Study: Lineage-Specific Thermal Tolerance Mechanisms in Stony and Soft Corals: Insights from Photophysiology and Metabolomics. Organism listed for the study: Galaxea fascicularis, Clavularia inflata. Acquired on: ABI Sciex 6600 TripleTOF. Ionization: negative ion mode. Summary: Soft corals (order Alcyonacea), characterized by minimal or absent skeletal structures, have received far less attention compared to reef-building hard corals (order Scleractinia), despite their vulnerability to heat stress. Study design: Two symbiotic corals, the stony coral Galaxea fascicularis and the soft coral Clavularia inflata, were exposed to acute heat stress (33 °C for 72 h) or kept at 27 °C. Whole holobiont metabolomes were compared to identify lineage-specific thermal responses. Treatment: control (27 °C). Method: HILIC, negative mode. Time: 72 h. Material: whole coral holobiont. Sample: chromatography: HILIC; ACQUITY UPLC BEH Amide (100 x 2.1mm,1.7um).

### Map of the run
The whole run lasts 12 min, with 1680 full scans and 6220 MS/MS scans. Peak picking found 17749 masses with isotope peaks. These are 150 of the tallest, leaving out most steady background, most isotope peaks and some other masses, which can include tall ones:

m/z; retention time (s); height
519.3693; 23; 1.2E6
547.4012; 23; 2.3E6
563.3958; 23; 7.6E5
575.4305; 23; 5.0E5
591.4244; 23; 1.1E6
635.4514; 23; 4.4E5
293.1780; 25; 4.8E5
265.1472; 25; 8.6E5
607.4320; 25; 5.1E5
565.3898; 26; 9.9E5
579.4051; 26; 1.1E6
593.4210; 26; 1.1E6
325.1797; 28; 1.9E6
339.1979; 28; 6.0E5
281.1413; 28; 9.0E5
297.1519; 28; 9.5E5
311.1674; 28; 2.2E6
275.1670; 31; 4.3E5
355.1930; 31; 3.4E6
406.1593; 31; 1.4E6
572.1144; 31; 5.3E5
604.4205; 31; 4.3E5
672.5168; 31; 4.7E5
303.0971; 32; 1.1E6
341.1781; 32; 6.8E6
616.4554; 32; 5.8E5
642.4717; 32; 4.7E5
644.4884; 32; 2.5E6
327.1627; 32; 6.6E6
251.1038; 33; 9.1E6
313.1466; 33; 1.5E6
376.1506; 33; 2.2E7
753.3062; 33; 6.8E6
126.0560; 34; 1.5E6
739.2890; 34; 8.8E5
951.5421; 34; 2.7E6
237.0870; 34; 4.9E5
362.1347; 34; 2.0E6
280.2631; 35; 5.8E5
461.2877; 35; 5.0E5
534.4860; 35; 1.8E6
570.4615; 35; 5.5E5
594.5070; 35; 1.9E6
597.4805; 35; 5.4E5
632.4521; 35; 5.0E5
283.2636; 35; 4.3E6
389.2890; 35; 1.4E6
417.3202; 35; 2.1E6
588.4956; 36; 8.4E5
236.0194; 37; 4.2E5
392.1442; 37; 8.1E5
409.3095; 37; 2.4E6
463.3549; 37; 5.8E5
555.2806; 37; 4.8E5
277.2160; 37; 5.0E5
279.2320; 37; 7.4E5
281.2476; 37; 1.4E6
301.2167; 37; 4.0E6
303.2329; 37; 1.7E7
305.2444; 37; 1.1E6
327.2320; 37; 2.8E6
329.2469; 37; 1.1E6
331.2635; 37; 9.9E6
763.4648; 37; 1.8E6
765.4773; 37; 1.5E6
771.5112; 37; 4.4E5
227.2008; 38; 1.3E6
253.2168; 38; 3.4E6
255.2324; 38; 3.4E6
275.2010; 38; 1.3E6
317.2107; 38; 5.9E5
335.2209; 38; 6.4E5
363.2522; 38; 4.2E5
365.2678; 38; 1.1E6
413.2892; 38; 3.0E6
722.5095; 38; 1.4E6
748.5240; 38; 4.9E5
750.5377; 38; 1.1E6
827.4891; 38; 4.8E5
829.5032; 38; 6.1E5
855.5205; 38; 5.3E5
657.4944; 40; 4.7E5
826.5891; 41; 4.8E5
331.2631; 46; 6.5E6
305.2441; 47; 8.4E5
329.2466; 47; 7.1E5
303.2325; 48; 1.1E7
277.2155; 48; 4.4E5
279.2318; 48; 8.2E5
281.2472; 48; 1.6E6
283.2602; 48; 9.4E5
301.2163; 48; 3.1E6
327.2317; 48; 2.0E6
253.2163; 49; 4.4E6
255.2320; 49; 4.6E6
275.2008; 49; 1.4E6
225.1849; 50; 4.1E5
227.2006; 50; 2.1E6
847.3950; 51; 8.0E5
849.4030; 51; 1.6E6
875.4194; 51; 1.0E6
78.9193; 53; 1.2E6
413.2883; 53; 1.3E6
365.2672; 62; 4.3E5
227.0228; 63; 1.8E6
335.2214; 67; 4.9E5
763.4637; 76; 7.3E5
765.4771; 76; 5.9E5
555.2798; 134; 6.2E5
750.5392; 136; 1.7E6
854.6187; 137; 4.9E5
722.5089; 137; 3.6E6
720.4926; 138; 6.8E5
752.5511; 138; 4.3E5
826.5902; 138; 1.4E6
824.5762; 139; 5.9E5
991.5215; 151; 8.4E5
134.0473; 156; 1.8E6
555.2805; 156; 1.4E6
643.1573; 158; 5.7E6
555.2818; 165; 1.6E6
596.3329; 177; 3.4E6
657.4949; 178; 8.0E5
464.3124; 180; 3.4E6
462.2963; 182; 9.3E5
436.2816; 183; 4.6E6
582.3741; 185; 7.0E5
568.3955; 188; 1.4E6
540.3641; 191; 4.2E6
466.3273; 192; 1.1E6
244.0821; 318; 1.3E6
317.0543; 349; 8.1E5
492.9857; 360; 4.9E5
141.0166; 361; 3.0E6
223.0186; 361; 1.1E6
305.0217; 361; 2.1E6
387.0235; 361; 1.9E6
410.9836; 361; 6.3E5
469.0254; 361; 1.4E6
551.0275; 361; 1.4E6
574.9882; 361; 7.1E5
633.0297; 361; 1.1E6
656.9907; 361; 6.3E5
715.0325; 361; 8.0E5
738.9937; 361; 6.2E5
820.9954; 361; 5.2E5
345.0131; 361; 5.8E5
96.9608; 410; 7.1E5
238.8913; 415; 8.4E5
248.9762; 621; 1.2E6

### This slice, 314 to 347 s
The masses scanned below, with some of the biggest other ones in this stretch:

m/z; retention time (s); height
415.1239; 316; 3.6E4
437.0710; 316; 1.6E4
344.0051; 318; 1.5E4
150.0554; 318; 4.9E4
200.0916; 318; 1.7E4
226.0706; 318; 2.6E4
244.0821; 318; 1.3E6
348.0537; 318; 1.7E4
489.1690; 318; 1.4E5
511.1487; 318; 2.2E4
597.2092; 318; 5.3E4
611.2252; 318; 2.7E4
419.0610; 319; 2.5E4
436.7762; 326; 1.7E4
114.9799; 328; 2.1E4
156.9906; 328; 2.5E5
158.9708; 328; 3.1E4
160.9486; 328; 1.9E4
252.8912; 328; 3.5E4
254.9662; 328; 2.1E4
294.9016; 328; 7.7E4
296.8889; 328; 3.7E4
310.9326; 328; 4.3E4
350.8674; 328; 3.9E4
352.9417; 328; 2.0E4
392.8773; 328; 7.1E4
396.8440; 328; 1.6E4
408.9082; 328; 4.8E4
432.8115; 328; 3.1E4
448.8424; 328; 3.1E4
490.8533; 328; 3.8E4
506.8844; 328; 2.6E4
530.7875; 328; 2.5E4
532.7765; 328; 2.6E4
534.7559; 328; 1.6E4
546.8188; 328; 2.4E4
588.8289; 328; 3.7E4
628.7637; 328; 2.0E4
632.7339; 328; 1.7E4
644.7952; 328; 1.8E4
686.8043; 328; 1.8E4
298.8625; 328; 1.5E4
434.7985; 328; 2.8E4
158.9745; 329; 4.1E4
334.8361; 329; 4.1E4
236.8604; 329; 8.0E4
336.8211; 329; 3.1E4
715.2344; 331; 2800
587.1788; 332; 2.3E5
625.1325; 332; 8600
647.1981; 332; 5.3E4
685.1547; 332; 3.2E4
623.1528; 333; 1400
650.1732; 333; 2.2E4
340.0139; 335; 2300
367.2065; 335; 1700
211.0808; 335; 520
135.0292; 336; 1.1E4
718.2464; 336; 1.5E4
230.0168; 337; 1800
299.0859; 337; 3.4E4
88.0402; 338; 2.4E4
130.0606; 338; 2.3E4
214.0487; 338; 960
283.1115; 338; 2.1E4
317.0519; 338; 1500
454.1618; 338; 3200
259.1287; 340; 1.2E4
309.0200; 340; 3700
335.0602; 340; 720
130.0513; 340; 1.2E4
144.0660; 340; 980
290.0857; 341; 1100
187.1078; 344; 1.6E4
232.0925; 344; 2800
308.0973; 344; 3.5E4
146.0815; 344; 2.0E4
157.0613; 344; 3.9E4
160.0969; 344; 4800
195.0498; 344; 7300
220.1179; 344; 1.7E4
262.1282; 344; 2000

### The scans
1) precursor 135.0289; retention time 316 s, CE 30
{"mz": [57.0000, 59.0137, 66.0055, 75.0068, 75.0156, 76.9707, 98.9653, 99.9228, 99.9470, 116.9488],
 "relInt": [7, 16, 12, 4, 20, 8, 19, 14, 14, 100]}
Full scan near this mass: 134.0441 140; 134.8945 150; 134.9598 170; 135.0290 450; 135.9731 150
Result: Ion formula probably C4H7O5-. Some main peaks are unassigned, so the spectrum may be mixed.

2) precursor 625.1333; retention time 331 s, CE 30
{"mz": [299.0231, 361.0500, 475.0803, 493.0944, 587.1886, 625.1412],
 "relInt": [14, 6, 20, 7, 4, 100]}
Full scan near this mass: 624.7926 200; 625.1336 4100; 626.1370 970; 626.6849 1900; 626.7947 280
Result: Ion formula probably C27H29O17-. This scan alone may not settle the call.

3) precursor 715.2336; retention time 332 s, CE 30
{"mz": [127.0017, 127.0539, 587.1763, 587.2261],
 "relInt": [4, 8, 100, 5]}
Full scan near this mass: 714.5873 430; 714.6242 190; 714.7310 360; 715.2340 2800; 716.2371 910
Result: Formula candidates: C39H39O13-, score 0.55; C27H43N2O20-, score 0.17; C28H43O21-, score 0.14. If right, neutral C39H40O13, [M-H]-. Under C39H39O13-: assigned product ions: 587.2261 C34H35O9-, 127.0539 C10H7-. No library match.

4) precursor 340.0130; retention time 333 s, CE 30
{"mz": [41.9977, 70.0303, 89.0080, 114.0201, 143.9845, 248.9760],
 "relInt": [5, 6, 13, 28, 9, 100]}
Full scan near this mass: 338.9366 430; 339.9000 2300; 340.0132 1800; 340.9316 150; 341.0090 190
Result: Ion formula probably C15H12Cl2NO4-. The spectrum may be mixed.
Peak formulas, by exact mass: 41.9977: CNO- | 70.0303: C3H4NO- | 114.0201: C4H4NO3- | 143.9845: C5H3ClNO2-

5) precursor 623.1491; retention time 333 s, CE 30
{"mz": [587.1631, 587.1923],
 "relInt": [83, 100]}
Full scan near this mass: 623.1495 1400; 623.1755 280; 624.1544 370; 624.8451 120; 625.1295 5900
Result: Ion formula probably C22H36ClO18-. Another ion of the same compound would help confirm this.

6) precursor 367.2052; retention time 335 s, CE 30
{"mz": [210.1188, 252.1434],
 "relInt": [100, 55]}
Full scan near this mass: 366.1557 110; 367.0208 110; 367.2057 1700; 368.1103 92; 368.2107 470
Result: Ion formula probably C16H27N6O4-. This scan alone may not settle the call.
Structure candidates for C16H28N6O4 [M-H]-, most likely first: Pro-Arg-Pro, N=C(N)NCCCC(NC(=O)C1CCCN1)C(=O)N1CCCC1C(=O)O (0.10) | H-arg-pro-pro-oh sulfate salt, NC(N)=NCCCC(N)C(=O)N1CCCC1C(=O)N1CCCC1C(=O)O (0.05) | other (0.85)
Peak formulas, by exact mass: 210.1188: C5H16N5O4- | 252.1434: C11H18N5O2-

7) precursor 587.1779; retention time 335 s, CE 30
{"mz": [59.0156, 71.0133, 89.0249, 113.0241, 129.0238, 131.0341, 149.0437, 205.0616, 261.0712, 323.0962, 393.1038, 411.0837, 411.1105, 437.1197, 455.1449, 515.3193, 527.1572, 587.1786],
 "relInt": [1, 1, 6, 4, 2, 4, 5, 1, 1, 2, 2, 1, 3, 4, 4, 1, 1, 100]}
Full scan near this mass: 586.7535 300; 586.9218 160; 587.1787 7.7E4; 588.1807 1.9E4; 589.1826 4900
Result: Appears at about the same time as scan 5, and the two masses fit one molecule, C22H36O18, as [M+Cl]- there and [M-H]- here. So this ion is probably C22H35O18-.
Peak formulas, by exact mass: 71.0133: C3H3O2- | 89.0249: C3H5O3- | 113.0241: C5H5O3- | 131.0341: C5H7O4- | 149.0437: C5H9O5- | 323.0962: C12H19O10- | 393.1038: C15H21O12- | 411.1105: C15H23O13- | 455.1449: C17H27O14- | 527.1572: C20H31O16- (C2H4O2 lost) | 587.1786: C22H35O18- precursor

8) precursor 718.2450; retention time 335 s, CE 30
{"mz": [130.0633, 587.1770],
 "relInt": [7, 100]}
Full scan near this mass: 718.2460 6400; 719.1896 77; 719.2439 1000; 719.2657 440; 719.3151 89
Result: Formula candidates: C38H40NO13-, score 0.23. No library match.

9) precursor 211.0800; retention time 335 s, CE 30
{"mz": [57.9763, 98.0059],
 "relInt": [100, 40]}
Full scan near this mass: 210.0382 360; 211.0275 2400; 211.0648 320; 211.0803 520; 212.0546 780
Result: Ion formula probably C7H15O7-. Another ion of the same compound would help confirm this. Some main peaks are unassigned, so the spectrum may be mixed. The spectrum may be mixed.

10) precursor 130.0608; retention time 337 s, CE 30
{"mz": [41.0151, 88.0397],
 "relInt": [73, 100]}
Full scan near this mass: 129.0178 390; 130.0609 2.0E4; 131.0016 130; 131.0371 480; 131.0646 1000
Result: The ion is C4H8N3O2-. Likely class: Carboxylic acids and derivatives.
Peak formulas, by exact mass: 88.0397: C3H6NO2- (CH2N2 lost)

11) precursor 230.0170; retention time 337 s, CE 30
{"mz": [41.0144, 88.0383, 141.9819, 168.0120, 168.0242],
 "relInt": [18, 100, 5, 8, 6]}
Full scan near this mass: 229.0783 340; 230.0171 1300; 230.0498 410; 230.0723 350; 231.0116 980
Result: Formula: undetermined. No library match.

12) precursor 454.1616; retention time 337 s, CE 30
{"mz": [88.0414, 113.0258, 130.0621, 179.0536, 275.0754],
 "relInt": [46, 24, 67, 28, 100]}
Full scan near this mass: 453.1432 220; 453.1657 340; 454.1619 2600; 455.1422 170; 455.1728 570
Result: Fragments with one fitting formula: 113.0258 C5H5O3-, 88.0414 C3H6NO2-. Commonly read as 113.0258 (hexuronic acid or hexose fragment), though other structures fit. Formula: undetermined. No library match.

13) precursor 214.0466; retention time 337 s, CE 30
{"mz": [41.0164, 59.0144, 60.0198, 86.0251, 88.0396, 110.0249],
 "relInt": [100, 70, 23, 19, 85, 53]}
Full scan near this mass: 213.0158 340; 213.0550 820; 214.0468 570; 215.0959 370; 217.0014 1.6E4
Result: Fragments with one fitting formula: 88.0396 C3H6NO2-, 86.0251 C3H4NO2-, 59.0144 C2H3O2-. Formula: undetermined. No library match.

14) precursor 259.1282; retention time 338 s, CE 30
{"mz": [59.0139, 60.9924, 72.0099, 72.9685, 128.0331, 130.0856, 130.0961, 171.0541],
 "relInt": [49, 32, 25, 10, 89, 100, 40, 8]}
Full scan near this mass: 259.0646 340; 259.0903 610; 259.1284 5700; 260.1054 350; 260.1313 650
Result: The ion is C11H19N2O5-. Likely class: Carboxylic acids and derivatives.
Peak formulas, by exact mass: 59.0139: C2H3O2- | 60.9924: CHO3- | 72.0099: C2H2NO2- | 130.0856: C6H12NO2- | 171.0541: C10H7N2O-

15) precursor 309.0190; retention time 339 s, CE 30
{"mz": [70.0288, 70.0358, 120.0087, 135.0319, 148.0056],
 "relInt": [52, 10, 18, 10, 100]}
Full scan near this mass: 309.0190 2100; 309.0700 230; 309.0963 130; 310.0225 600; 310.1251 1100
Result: Fragments with one fitting formula: 70.0288 C3H4NO-. Formula candidates: C12H9N2O6S-, score 0.13; C14H11Cl2N2O2-, score 0.08. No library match.

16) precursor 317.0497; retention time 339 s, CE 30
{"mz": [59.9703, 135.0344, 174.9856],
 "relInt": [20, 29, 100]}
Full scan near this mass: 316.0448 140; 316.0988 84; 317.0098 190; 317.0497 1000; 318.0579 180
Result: The ion is C9H17O10S-. This scan alone may not settle the call. Some main peaks are unassigned, so the spectrum may be mixed.

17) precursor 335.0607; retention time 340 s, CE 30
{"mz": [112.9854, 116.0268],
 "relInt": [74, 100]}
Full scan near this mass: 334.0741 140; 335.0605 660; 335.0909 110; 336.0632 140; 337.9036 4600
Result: Ion formula probably C9H19O11S-. Another ion of the same compound would help confirm this.

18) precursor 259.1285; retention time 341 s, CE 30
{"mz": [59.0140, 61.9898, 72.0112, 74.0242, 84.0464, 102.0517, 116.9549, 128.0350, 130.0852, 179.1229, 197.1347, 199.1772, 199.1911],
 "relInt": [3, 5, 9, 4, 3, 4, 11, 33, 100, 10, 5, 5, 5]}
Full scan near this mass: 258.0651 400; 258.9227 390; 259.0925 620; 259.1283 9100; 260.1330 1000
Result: The ion is C11H19N2O5-. Likely class: Carboxylic acids and derivatives.
Peak formulas, by exact mass: 74.0242: C2H4NO2- | 128.0350: C5H6NO3- | 130.0852: C6H12NO2-

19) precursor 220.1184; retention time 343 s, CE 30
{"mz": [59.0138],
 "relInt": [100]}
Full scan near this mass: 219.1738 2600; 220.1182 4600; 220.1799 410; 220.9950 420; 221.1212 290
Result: Likely formula C9H19NO5 ([M-H]-, ion C9H18NO5-).
Peak formulas, by exact mass: 59.0138: C2H3O2-

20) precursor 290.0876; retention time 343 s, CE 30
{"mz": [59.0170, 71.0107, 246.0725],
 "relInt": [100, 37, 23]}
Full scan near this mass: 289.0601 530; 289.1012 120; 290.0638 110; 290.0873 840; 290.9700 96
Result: Ion formula probably C11H16NO8-. Some main peaks are unassigned, so the spectrum may be mixed.

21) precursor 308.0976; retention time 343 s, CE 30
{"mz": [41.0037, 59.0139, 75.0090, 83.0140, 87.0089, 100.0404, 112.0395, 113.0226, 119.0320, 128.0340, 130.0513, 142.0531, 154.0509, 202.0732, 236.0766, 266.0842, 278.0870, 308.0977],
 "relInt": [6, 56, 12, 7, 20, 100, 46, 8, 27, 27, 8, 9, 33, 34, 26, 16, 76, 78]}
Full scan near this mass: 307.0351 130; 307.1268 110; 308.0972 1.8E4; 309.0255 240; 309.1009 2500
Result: Likely formula C11H19NO9 ([M-H]-, ion C11H18NO9-). Likely class: Organooxygen compounds.
Structure candidates for C11H19NO9 [M-H]-, most likely first: CC(=O)NC1C(OC(CO)C(=O)O)OC(CO)C(O)C1O (in silico) (0.15) | CC(=O)N(C(CO)C(=O)O)C1OC(CO)C(O)C(O)C1O (0.04) | other (0.81)
Peak formulas, by exact mass: 41.0037: C2HO- | 59.0139: C2H3O2- | 75.0090: C2H3O3- | 83.0140: C4H3O2- | 87.0089: C3H3O3- | 100.0404: C4H6NO2- | 112.0395: C5H6NO2- | 113.0226: C5H5O3- | 128.0340: C5H6NO3- | 130.0513: C5H8NO3- | 154.0509: C7H8NO3- | 202.0732: C8H12NO5- | 236.0766: C8H14NO7- (C3H4O2 lost) | 278.0870: C10H16NO8- (CH2O lost) | 308.0977: C11H18NO9- precursor

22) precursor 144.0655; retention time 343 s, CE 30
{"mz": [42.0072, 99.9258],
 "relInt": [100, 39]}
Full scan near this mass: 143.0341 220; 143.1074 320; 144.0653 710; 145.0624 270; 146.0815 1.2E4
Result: Ion formula probably C6H10NO3-. Another ion of the same compound would help confirm this. Some main peaks are unassigned, so the spectrum may be mixed.

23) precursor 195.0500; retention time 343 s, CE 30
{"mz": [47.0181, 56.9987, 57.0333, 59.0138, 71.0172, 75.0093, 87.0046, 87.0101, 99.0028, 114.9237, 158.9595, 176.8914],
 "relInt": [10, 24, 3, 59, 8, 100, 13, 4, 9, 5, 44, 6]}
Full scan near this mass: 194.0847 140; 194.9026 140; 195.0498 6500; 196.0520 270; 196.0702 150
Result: Likely formula C6H12O7 ([M-H]-, ion C6H11O7-).
Structure candidates for C6H12O7 [M-H]-, most likely first: Gluconic acid, O=C(O)C(O)C(O)C(O)C(O)CO (0.30) | 6-(hydroxymethyl)oxane-2,2,3,4,5-pentol, OCC1OC(O)(O)C(O)C(O)C1O (0.11) | 2,3,3,4,5,6-hexahydroxyhexanal, O=CC(O)C(O)(O)C(O)C(O)CO (0.10) | 6-(hydroxymethyl)oxane-2,3,3,4,5-pentol, OCC1OC(O)C(O)(O)C(O)C1O (0.06) | 2-hydroperoxy-3,4,5,6-tetrahydroxyhexanal, O=CC(OO)C(O)C(O)C(O)CO (0.05) | other (0.38)
Peak formulas, by exact mass: 56.9987: C2HO2- | 59.0138: C2H3O2- | 75.0093: C2H3O3- | 87.0101: C3H3O3-

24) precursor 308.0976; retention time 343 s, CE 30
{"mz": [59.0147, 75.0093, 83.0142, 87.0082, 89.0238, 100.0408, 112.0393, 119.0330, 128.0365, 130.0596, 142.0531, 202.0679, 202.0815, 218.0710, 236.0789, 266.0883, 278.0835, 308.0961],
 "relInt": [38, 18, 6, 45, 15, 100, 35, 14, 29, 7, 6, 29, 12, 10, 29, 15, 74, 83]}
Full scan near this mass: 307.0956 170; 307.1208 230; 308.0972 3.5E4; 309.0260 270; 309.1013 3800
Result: Likely formula C11H19NO9 ([M-H]-, ion C11H18NO9-). Likely class: Organooxygen compounds.
Structure candidates for C11H19NO9 [M-H]-, most likely first: CC(=O)NC1C(OC(CO)C(=O)O)OC(CO)C(O)C1O (in silico) (0.15) | CC(=O)N(C(CO)C(=O)O)C1OC(CO)C(O)C(O)C1O (0.04) | other (0.81)
Peak formulas, by exact mass: 59.0147: C2H3O2- | 75.0093: C2H3O3- | 83.0142: C4H3O2- | 87.0082: C3H3O3- | 89.0238: C3H5O3- | 100.0408: C4H6NO2- | 112.0393: C5H6NO2- | 119.0330: C4H7O4- | 128.0365: C5H6NO3- | 236.0789: C8H14NO7- (C3H4O2 lost) | 266.0883: C9H16NO8- (C2H2O lost) | 308.0961: C11H18NO9- precursor

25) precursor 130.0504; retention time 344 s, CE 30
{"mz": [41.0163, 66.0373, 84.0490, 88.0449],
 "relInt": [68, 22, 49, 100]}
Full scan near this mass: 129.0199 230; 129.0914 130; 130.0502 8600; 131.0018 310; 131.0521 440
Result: Likely formula C5H9NO3 ([M-H]-, ion C5H8NO3-). Some main peaks are unassigned, so the spectrum may be mixed.

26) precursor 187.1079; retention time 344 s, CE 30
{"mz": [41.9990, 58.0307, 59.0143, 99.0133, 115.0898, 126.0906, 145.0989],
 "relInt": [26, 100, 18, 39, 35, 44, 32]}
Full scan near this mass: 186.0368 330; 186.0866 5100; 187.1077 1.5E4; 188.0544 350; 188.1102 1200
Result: Likely formula C8H16N2O3 ([M-H]-, ion C8H15N2O3-). Likely class: Carboxylic acids and derivatives.
Structure candidates for C8H16N2O3 [M-H]-, most likely first: 3-(3-acetamidopropylamino)propanoic acid, CC(=O)NCCCNCCC(=O)O (0.39) | N-alpha-acetyllysine, CC(=O)NC(CCCCN)C(=O)O (0.05) | other (0.56)
Peak formulas, by exact mass: 41.9990: CNO- | 58.0307: C2H4NO- | 59.0143: C2H3O2- | 126.0906: C7H12NO- (CH3NO2 lost) | 145.0989: C6H13N2O2- (C2H2O lost)

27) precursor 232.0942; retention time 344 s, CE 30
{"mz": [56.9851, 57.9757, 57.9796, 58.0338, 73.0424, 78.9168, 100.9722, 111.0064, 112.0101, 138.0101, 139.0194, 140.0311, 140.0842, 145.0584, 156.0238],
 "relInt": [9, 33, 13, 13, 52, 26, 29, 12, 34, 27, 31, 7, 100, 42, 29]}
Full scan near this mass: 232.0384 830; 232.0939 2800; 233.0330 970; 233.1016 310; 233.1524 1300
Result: Ion formula probably C8H14N3O5-. This scan alone may not settle the call. Some main peaks are unassigned, so the spectrum may be mixed.

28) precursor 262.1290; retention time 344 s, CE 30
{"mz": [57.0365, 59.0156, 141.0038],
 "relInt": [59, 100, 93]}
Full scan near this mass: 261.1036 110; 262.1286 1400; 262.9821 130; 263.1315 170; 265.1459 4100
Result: Ion formula probably C11H20NO6-. Another ion of the same compound would help confirm this. Some main peaks are unassigned, so the spectrum may be mixed.

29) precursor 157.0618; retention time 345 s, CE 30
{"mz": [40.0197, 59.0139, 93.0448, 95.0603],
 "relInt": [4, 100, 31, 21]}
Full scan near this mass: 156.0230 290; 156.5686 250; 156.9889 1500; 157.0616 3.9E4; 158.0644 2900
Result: The ion is C6H9N2O3-.
Structure candidates for C6H10N2O3 [M-H]-, most likely first: 5-hydroxyectoine, CC1=NC(C(=O)O)C(O)CN1 (0.26) | 5-hydroxyiminopiperidine-2-carboxylic acid, O=C(O)C1CCC(=NO)CN1 (0.09) | 2-(3-oxopiperazin-2-yl)acetic acid, O=C(O)CC1NCCNC1=O (0.06) | other (0.59)
Peak formulas, by exact mass: 40.0197: C2H2N- | 59.0139: C2H3O2- (C4H6N2O lost) | 93.0448: C5H5N2- (CH2O2 + H2O lost) | 95.0603: C5H7N2- (CH2O3 lost)

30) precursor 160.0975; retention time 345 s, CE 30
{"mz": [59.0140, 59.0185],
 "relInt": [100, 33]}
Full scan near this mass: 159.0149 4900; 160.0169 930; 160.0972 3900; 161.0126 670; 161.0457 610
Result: [M-H]- of C7H15NO3; a weak lead is Carnitine, C[N+](C)(C)CC(O)CC(=O)O or something close to it. This scan alone may not settle the call.
Structure candidates, most likely first: Carnitine, C[N+](C)(C)CC(O)CC(=O)O as [M-H]- (0.44) | 7-amino-3-hydroxyheptanoic acid, NCCCCC(O)CC(=O)O as [M-H]- (in silico) (0.03) | other (0.53)
Peak formulas, by exact mass: 59.0140: C2H3O2-

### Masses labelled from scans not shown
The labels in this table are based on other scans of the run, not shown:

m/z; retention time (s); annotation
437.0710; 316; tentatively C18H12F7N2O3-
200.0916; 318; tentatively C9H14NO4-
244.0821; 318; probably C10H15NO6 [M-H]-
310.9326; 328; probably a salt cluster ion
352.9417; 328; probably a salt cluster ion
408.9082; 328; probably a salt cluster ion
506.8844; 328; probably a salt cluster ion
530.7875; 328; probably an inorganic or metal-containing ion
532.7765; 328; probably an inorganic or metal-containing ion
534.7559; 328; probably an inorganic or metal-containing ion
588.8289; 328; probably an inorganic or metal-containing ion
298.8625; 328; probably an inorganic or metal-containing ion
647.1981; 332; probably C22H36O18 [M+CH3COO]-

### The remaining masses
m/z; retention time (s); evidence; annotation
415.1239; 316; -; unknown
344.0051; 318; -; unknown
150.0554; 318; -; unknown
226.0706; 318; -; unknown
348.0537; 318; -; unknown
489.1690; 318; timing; probably [2M-H]- of the molecule that gives 244.0821 (C10H15NO6)
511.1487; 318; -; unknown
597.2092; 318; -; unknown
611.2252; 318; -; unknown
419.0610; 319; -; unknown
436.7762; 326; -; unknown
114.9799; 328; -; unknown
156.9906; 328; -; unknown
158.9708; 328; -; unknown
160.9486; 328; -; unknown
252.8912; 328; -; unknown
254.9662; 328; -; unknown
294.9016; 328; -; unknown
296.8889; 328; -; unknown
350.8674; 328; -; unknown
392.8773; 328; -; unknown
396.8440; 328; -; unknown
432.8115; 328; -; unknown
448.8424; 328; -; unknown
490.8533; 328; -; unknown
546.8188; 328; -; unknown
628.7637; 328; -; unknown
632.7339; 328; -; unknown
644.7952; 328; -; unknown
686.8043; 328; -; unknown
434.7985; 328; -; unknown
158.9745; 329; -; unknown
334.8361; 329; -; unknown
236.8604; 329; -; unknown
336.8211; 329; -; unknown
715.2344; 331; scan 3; unknown
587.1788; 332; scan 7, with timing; probably [M-H]- of the molecule that gives 647.1981 (C22H36O18)
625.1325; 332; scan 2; tentatively C27H29O17-
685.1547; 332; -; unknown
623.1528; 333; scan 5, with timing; probably [M+Cl]- of the molecule that gives 647.1981 (C22H36O18)
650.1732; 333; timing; probably [M+NO3]- of the molecule that gives 647.1981 (C22H36O18)
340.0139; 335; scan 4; tentatively C15H12Cl2NO4- (the spectrum may be mixed)
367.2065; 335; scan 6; tentatively C16H27N6O4-
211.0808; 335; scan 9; tentatively C7H15O7- (the spectrum may be mixed)
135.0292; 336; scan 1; tentatively C4H7O5- (the spectrum may be mixed)
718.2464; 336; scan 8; unknown
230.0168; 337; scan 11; unknown
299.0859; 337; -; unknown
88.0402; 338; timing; probably an in-source fragment of the molecule that gives 130.0606 (C4H8N3O2-)
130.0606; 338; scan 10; C4H8N3O2-
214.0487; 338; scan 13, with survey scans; probably an isotope peak of 212.0522
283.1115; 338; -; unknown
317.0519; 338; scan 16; probably C9H17O10S- (the spectrum may be mixed)
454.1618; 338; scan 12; unknown
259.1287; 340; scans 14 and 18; C11H19N2O5-
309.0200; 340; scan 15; unknown
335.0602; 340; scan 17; tentatively C9H19O11S-
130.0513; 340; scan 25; probably C5H9NO3 [M-H]- (the spectrum may be mixed)
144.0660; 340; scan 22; tentatively C6H10NO3- (the spectrum may be mixed)
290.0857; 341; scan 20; tentatively C11H16NO8- (the spectrum may be mixed)
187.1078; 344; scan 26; probably C8H16N2O3 [M-H]-
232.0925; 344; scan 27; tentatively C8H14N3O5- (the spectrum may be mixed)
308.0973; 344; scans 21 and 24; probably C11H19NO9 [M-H]-
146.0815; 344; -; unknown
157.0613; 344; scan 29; C6H9N2O3-
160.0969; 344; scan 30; tentatively Carnitine or an isomer, C7H15NO3 [M-H]-
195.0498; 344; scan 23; probably C6H12O7 [M-H]-
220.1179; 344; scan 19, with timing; probably [M+CH3COO]- of the molecule that gives 160.0969 (tentatively Carnitine or an isomer)
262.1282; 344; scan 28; tentatively C11H20NO6- (the spectrum may be mixed)

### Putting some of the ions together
- At 318 s, 2 masses probably come from one molecule, C10H15NO6: 244.0821 [M-H]- and 489.1690 [2M-H]-.
- At 332 s, 4 masses probably come from one molecule, C22H36O18: 647.1981 [M+CH3COO]-, 587.1788 [M-H]-, 623.1528 [M+Cl]- and 650.1732 [M+NO3]-.
- At 344 s, 2 masses probably come from one molecule, tentatively Carnitine or an isomer (C7H15NO3): 160.0969 [M-H]- and 220.1179 [M+CH3COO]-.